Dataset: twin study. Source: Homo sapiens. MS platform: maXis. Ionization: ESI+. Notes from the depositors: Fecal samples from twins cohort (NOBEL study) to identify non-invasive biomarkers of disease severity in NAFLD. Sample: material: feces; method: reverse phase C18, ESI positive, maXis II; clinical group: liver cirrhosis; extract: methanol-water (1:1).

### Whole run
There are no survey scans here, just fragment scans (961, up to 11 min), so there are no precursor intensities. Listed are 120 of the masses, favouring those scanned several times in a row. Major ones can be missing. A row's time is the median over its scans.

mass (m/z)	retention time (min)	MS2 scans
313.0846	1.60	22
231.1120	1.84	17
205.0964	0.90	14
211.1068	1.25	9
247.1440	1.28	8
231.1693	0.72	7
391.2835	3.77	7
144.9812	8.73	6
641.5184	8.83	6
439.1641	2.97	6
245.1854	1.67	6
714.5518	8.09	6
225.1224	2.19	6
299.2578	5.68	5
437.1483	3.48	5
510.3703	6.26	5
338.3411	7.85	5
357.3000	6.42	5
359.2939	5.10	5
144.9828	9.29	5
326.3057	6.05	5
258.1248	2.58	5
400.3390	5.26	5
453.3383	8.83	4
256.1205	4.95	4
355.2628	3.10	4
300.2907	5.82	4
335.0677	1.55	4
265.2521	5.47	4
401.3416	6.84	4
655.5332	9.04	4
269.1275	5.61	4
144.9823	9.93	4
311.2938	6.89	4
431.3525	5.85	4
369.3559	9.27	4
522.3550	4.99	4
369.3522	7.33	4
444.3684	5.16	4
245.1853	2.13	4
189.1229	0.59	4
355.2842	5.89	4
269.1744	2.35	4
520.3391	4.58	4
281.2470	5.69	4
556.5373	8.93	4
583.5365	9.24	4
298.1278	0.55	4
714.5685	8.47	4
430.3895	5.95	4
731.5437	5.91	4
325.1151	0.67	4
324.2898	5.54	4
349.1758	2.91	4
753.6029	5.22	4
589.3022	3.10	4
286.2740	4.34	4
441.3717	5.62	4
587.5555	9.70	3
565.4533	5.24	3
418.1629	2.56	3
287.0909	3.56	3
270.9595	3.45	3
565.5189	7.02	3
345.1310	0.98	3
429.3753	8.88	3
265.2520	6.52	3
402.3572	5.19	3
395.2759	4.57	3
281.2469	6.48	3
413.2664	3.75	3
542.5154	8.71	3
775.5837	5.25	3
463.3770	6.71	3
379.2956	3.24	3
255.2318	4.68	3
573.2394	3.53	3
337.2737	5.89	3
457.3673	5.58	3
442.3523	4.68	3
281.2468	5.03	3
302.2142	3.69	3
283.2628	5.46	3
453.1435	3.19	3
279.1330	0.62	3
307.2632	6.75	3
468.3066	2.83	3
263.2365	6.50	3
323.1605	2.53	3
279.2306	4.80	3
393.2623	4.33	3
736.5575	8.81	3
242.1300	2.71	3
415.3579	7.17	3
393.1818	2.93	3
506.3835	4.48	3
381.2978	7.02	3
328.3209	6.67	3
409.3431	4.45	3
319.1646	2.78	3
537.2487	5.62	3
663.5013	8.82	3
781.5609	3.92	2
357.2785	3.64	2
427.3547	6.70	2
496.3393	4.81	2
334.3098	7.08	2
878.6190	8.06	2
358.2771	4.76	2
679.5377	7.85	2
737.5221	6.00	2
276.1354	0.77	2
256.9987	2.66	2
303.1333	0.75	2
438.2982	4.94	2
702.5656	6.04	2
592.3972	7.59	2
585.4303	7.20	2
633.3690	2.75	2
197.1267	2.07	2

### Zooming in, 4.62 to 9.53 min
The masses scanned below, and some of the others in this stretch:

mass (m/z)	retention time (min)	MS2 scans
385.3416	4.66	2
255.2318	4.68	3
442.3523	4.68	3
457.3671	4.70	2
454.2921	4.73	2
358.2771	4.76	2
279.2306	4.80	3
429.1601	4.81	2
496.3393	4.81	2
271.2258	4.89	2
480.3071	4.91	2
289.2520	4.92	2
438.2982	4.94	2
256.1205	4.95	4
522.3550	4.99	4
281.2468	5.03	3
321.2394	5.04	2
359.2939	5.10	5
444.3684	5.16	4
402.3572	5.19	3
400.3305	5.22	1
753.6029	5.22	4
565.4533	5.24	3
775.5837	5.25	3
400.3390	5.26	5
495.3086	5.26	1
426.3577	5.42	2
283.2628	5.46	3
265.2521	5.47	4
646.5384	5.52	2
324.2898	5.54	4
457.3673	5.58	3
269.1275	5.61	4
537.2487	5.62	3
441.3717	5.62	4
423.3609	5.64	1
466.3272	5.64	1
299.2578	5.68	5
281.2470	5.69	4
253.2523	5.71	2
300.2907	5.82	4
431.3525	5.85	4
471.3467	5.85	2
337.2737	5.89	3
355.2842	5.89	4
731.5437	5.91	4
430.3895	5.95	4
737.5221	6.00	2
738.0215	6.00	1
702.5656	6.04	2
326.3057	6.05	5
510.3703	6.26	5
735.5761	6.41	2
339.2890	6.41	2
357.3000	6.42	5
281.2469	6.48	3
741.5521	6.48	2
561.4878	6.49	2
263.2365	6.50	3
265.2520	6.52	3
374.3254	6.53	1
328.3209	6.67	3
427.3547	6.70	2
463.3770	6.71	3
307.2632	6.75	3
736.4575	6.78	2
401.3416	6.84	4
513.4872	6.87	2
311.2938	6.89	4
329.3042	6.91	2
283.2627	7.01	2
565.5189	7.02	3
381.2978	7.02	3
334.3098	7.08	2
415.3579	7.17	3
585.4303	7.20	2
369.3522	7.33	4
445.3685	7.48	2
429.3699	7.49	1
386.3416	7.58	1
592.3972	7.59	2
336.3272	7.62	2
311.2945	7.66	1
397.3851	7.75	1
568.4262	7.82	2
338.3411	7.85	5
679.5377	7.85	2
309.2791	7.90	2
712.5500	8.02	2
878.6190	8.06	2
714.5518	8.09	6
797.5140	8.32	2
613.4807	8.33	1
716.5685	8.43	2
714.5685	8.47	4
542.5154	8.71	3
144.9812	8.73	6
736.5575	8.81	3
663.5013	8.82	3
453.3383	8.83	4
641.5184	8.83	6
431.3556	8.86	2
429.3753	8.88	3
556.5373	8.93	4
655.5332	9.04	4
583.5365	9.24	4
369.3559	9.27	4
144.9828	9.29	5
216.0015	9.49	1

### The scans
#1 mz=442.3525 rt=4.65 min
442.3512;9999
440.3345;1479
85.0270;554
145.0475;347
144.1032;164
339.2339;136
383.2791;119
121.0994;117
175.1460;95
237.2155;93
The ion is C25H48NO5+. A better scan would help confirm this.

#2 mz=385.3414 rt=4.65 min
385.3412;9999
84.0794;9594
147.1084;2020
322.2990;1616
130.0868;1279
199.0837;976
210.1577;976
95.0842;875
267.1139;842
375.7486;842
Tentatively Lys-C16:0, CCCCCCCCCCCCCCCC(=O)NC(CCCCN)C(=O)O or a related isomer (C22H44N2O3, [M+H]+). Confidence 0.54. Likely class: Carboxylic acids and derivatives. A better scan would help confirm this.
Assigned peaks:
84.0794 C5H10N+
95.0842 C7H11+
385.3412 C22H45N2O3+ (precursor)
Possible structures for C22H44N2O3 [M+H]+ (probability):
Lys-C16:0, CCCCCCCCCCCCCCCC(=O)NC(CCCCN)C(=O)O: 0.20
2-amino-6-(hexadecanoylamino)hexanoic acid, CCCCCCCCCCCCCCCC(=O)NCCCCC(N)C(=O)O: 0.07
something else: 0.73

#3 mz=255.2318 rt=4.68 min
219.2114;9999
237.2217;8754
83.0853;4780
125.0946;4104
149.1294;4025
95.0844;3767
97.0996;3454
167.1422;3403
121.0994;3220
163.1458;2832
The ion is C16H31O2+. A better scan would help confirm this.

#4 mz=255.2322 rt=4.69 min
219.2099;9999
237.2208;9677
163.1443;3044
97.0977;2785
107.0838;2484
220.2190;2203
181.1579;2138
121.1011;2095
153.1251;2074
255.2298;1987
The ion is C16H31O2+. A better scan would help confirm this.

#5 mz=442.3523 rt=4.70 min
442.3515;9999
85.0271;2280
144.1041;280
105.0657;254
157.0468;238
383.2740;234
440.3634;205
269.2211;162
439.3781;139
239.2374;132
Best ion formula, uncertain: C25H48NO5+. Confidence 0.55. Likely class: Fatty Acyls.
Assigned peaks:
85.0271 C4H5O2+
442.3515 C25H48NO5+ (precursor)

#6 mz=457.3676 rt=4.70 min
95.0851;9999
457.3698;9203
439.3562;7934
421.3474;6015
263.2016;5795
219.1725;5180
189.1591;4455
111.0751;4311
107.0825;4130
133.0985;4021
Mass differences fit H2O to 439.3562. Fragments with one fitting formula: 95.0851 C7H11+.

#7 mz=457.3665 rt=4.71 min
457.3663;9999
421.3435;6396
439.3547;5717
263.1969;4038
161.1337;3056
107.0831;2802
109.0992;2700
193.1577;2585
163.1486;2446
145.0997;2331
The ion is C30H49O3+.

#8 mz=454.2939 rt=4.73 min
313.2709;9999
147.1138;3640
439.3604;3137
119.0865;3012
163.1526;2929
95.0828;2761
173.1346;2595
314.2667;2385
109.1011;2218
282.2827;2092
Best ion formula, uncertain: C28H40NO4+. Some main peaks are unassigned, so the spectrum may be mixed.

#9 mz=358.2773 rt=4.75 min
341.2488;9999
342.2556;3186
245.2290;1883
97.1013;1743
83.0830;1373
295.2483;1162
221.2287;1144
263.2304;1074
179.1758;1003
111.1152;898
Best ion formula, uncertain: C20H40NO2S+. Confidence 0.62.
Assigned peaks:
97.1013 C7H13+
111.1152 C8H15+
245.2290 C15H33S+
341.2488 C20H37O2S+ (loss of NH3)

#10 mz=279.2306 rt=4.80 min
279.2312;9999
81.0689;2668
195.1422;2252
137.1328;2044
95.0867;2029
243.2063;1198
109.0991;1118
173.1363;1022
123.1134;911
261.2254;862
Best ion formula, uncertain: C18H31O2+.

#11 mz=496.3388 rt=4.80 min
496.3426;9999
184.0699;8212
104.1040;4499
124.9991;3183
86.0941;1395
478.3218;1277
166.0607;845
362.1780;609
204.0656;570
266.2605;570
No confident match or formula.

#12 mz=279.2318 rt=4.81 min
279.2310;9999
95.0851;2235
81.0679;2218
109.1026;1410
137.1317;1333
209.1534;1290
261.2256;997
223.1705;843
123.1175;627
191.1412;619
The ion is C18H31O2+. A better scan would help confirm this.

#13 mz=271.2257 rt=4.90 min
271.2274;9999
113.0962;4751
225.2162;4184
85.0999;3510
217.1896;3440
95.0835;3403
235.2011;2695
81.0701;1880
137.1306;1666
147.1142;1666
Not annotated.

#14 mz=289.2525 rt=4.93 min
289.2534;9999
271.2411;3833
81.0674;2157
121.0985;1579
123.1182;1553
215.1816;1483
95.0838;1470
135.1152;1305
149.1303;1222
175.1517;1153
Mass differences fit H2O to 271.2411.

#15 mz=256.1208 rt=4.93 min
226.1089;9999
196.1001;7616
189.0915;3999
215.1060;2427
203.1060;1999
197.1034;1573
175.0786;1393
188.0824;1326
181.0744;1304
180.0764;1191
Mass differences fit CH2O to 226.1089, C2H4O2 to 196.1001.

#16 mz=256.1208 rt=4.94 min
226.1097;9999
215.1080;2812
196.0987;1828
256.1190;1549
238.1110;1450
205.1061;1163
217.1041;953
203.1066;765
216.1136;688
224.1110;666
Mass differences fit CH2O to 226.1097, C2H4O2 to 196.0987. Formula candidates: C9H22NO5S+, score 0.37.

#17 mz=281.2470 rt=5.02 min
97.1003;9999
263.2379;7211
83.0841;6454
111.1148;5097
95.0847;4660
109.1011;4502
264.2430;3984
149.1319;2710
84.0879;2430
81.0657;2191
The ion is C18H33O2+. A better scan would help confirm this.

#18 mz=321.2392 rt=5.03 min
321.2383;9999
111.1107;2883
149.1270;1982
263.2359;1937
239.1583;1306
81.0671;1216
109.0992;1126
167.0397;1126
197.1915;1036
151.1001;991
Best ion formula, uncertain: C18H34NaO3+. A better scan would help confirm this.

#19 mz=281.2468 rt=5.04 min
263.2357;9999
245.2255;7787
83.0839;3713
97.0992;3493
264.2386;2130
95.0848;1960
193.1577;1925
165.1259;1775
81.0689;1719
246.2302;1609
C18H33O2+; most likely C18H32O2 as [M+H]+. No structure assigned. Confidence 0.83.
Assigned peaks:
81.0689 C6H9+
95.0848 C7H11+
165.1259 C11H17O+
193.1577 C13H21O+ (loss of C5H12O)
245.2255 C18H29+ (loss of 2 H2O)
263.2357 C18H31O+ (loss of H2O)

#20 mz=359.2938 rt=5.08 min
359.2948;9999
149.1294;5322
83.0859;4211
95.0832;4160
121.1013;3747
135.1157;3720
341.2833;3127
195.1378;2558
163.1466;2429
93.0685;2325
Fragments with one fitting formula: 163.1466 C12H19+, 135.1157 C10H15+.

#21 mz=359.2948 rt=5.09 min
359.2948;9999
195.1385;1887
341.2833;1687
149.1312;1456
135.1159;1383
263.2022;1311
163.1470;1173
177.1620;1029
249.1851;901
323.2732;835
Mass differences fit H2O to 341.2833, 2 H2O to 323.2732. Fragments with one fitting formula: 163.1470 C12H19+, 149.1312 C11H17+, 135.1159 C10H15+.

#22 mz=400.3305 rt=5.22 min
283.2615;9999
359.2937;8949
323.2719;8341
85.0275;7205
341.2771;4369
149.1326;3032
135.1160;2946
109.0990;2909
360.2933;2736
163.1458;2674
Fragments with one fitting formula: 135.1160 C10H15+, 85.0275 C4H5O2+.

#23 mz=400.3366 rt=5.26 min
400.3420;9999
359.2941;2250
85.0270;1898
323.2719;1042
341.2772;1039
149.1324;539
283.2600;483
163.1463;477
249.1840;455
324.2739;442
Not annotated.

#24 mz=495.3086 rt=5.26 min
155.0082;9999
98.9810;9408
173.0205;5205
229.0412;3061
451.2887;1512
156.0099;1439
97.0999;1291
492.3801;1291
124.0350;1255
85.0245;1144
Best ion formula, uncertain: C24H48O8P+. A better scan would help confirm this. Some main peaks are unassigned, so the spectrum may be mixed.

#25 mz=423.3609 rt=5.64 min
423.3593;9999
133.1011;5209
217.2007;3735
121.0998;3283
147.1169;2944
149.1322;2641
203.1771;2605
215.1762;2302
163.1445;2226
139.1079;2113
The ion is C30H47O+.

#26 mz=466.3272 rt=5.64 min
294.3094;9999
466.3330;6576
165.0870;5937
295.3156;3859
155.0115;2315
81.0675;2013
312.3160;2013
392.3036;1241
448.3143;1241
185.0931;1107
Mass differences fit H2O to 448.3143.

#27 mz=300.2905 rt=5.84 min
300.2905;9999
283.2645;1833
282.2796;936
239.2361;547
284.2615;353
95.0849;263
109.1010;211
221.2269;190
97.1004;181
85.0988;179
Mass differences fit H2O to 282.2796. Fragments with one fitting formula: 97.1004 C7H13+, 95.0849 C7H11+.

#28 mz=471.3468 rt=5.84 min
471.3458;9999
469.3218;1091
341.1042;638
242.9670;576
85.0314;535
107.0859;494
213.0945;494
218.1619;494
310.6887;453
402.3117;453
Best ion formula, uncertain: C30H47O4+. A better scan would help confirm this.

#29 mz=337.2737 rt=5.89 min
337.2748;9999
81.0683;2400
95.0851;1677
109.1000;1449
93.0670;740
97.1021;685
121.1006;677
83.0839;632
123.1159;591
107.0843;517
Fragments with one fitting formula: 123.1159 C9H15+, 121.1006 C9H13+, 109.1000 C8H13+, 107.0843 C8H11+, 95.0851 C7H11+.

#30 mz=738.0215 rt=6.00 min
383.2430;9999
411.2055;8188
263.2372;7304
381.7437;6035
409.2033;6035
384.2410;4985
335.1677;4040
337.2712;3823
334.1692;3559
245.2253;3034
No annotation.

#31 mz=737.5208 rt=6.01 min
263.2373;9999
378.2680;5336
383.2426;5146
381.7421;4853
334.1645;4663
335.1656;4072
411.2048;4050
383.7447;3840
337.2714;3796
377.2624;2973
Not annotated.

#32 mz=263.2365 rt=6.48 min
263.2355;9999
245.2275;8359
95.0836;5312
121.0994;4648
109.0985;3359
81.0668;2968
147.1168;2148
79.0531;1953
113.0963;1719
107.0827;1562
The ion is C18H31O+.

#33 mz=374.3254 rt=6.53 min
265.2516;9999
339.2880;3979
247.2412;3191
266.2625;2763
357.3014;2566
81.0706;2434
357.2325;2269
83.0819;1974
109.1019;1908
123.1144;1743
Tentatively the lipid MG 18:1 (C21H40O4, [M+NH4]+).

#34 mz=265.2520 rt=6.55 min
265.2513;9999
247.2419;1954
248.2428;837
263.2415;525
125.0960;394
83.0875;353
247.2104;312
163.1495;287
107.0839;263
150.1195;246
Best ion formula, uncertain: C18H33O+.

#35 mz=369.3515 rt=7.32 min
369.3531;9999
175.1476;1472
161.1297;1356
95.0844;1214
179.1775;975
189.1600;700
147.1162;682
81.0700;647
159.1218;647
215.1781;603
Fragments with one fitting formula: 147.1162 C11H15+, 95.0844 C7H11+, 81.0700 C6H9+.

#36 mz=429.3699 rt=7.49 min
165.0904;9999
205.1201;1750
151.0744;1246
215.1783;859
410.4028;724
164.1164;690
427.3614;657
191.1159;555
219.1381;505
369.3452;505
C29H49O2+; most likely C29H48O2 as [M+H]+. No structure assigned. A better scan would help confirm this. Confidence 0.73.
Assigned peaks:
151.0744 C9H11O2+
165.0904 C10H13O2+
205.1201 C13H17O2+
215.1783 C16H23+
Possible structures for C29H48O2 [M+H]+ (probability):
Cc1c(C)c2c(c(C)c1O)CCC(C)(C=CCC(C)CCCC(C)CCCC(C)C)O2: 0.15
Cc1c(C)c2c(c(C)c1O)CCC(C)(CCCC(C)CCCC(C)CCC1CC1C)O2: 0.04
C=C(C)C(CCC(C)CCCC(C)C)CCC1(C)CCc2c(C)c(O)c(C)c(C)c2O1: 0.04
CCCCCCCCCCCCCC=CCC1(C)CCc2c(C)c(O)c(C)c(C)c2O1: 0.03
something else: 0.74

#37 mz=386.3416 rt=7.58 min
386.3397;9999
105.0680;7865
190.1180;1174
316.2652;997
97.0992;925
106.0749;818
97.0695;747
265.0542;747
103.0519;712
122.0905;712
The ion is C26H44NO+. A better scan would help confirm this.

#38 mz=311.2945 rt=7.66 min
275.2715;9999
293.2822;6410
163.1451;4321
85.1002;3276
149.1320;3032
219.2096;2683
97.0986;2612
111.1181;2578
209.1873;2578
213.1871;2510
Best ion formula, uncertain: C20H39O2+. Some main peaks are unassigned, so the spectrum may be mixed.

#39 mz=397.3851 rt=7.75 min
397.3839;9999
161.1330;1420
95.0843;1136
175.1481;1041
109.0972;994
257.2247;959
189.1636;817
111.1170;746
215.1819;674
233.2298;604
Fragments with one fitting formula: 95.0843 C7H11+.

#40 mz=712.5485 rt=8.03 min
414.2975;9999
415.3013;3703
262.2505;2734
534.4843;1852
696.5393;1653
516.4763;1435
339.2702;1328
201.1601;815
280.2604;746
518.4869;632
C44H74NO6+; most likely C44H73NO6 as [M+H]+. No structure assigned. Confidence 0.79. Likely class: Steroids and steroid derivatives.
Assigned peaks:
262.2505 C18H32N+
414.2975 C26H40NO3+
516.4763 C34H62NO2+
534.4843 C34H64NO3+
Possible structures for C44H73NO6 [M+H]+ (probability):
CCCCCC=CCC=CCCCCCCCC(=O)OC1CCC2(C)C(CCC3C2CC(O)C2(C)C(C(C)CCC(=O)NCC(=O)O)CCC32)C1: 0.24
CCCCCC=CCC=CCCCCCCCC(=O)OC1CCC2(C)C(C1)CC(O)C1C2CCC2(C)C(C(C)CCC(=O)NCC(=O)O)CCC12 (in silico): 0.11
something else: 0.65

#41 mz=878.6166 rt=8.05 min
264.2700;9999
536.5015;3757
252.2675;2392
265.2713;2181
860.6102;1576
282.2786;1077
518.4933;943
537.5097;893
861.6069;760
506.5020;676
The ion is C46H88NO14+. A better scan would help confirm this.

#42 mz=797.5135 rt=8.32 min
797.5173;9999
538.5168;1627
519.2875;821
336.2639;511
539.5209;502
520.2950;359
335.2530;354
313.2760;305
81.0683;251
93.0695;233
Fragments with one fitting formula: 93.0695 C7H9+.

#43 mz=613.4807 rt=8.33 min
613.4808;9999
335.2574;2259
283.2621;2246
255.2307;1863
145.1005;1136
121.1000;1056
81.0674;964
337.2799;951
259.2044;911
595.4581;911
Best ion formula, uncertain: C39H65O5+.

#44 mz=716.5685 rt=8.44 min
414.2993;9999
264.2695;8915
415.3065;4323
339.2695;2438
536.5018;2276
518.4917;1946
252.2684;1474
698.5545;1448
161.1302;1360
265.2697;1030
Best ion formula, uncertain: C40H78NO9+. A better scan would help confirm this.

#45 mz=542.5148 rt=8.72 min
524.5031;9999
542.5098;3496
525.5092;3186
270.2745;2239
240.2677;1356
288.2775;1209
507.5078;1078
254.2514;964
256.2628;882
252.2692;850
Best ion formula, uncertain: C33H68NO4+.

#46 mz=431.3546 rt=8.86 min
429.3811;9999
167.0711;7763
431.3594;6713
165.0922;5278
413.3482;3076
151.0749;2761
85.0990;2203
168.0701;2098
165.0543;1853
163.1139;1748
Fragments with one fitting formula: 151.0749 C9H11O2+.

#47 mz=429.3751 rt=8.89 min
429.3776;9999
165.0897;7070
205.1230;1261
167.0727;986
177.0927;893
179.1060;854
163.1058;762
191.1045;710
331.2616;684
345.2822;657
Formula candidates: C26H53O2S+, score 0.13.

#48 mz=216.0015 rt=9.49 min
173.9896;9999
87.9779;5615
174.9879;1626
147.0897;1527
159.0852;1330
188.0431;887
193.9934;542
Best ion formula, uncertain: C8H11BrNO+. A better scan would help confirm this.

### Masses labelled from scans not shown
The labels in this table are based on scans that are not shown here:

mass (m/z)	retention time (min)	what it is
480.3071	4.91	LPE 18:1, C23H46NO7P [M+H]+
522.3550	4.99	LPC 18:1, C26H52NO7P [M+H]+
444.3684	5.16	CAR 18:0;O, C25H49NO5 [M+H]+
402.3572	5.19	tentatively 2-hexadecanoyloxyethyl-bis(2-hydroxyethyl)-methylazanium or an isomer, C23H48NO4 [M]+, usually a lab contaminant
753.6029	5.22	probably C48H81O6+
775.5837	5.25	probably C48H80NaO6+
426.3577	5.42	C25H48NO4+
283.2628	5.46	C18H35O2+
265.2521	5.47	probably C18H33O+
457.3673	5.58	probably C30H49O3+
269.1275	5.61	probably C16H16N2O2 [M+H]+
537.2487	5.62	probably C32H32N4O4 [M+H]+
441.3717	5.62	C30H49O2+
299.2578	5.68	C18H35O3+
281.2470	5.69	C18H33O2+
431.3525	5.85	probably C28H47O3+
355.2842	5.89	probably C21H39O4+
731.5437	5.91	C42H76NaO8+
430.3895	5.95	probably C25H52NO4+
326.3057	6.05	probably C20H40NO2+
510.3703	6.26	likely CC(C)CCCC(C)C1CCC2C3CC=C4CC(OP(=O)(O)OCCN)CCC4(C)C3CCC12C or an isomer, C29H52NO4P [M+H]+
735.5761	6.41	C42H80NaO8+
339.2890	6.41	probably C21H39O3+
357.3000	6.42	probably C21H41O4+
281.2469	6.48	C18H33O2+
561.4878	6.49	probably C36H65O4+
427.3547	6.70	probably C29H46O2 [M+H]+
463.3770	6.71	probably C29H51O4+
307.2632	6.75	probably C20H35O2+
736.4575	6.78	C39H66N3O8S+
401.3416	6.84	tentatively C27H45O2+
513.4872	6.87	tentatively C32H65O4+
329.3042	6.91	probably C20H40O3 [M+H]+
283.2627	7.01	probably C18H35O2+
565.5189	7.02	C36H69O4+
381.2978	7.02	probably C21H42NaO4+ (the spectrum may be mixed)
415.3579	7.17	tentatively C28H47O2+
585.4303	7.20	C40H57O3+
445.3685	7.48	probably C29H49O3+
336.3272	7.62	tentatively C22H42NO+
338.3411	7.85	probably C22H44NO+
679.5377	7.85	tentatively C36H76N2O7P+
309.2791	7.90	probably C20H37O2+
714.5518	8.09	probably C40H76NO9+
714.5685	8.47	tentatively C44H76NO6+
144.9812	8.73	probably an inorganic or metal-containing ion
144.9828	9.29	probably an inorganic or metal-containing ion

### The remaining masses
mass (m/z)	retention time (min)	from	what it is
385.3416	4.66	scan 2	tentatively Lys-C16:0 or an isomer, C22H44N2O3 [M+H]+
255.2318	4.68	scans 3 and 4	probably C16H31O2+
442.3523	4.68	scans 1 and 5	probably C25H48NO5+
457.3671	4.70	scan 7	probably C30H49O3+
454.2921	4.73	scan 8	tentatively C28H40NO4+ (the spectrum may be mixed)
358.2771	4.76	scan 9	tentatively C20H40NO2S+
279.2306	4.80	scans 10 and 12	tentatively C18H31O2+
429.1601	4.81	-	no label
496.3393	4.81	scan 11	no label
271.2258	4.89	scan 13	no label
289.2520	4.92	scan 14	no label
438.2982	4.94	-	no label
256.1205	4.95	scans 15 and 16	no label
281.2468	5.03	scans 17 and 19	probably C18H32O2 [M+H]+
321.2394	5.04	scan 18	tentatively C18H34NaO3+
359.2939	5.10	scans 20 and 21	no label
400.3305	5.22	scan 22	no label
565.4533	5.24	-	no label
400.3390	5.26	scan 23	no label
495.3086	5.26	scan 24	tentatively C24H48O8P+ (the spectrum may be mixed)
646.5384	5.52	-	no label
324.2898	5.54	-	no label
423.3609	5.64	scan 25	probably C30H47O+
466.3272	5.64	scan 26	no label
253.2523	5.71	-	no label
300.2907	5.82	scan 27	no label
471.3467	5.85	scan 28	tentatively C30H47O4+
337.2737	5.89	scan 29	no label
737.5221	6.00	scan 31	no label
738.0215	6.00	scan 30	no label
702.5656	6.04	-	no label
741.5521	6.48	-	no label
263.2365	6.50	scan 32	probably C18H31O+
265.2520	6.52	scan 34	tentatively C18H33O+
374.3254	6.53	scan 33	tentatively MG 18:1, C21H40O4 [M+NH4]+
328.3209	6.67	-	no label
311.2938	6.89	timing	probably [M+H-H2O]+ of the molecule that gives 329.3042 (C20H40O3)
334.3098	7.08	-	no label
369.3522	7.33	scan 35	no label
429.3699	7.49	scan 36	probably C29H48O2 [M+H]+
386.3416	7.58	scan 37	probably C26H44NO+
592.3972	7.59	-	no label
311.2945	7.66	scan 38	tentatively C20H39O2+ (the spectrum may be mixed)
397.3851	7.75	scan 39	no label
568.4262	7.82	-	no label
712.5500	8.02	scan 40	probably C44H73NO6 [M+H]+
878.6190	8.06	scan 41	probably C46H88NO14+
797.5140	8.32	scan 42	no label
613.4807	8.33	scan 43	tentatively C39H65O5+
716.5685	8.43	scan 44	tentatively C40H78NO9+
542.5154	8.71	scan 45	tentatively C33H68NO4+
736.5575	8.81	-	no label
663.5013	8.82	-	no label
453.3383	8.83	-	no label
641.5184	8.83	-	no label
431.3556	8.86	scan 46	no label
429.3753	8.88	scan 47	no label
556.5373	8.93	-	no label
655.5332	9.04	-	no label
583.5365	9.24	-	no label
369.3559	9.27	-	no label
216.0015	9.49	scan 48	tentatively C8H11BrNO+

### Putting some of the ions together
- At 6.91 min, 2 masses probably come from one molecule, C20H40O3: 329.3042 [M+H]+ and 311.2938 [M+H-H2O]+.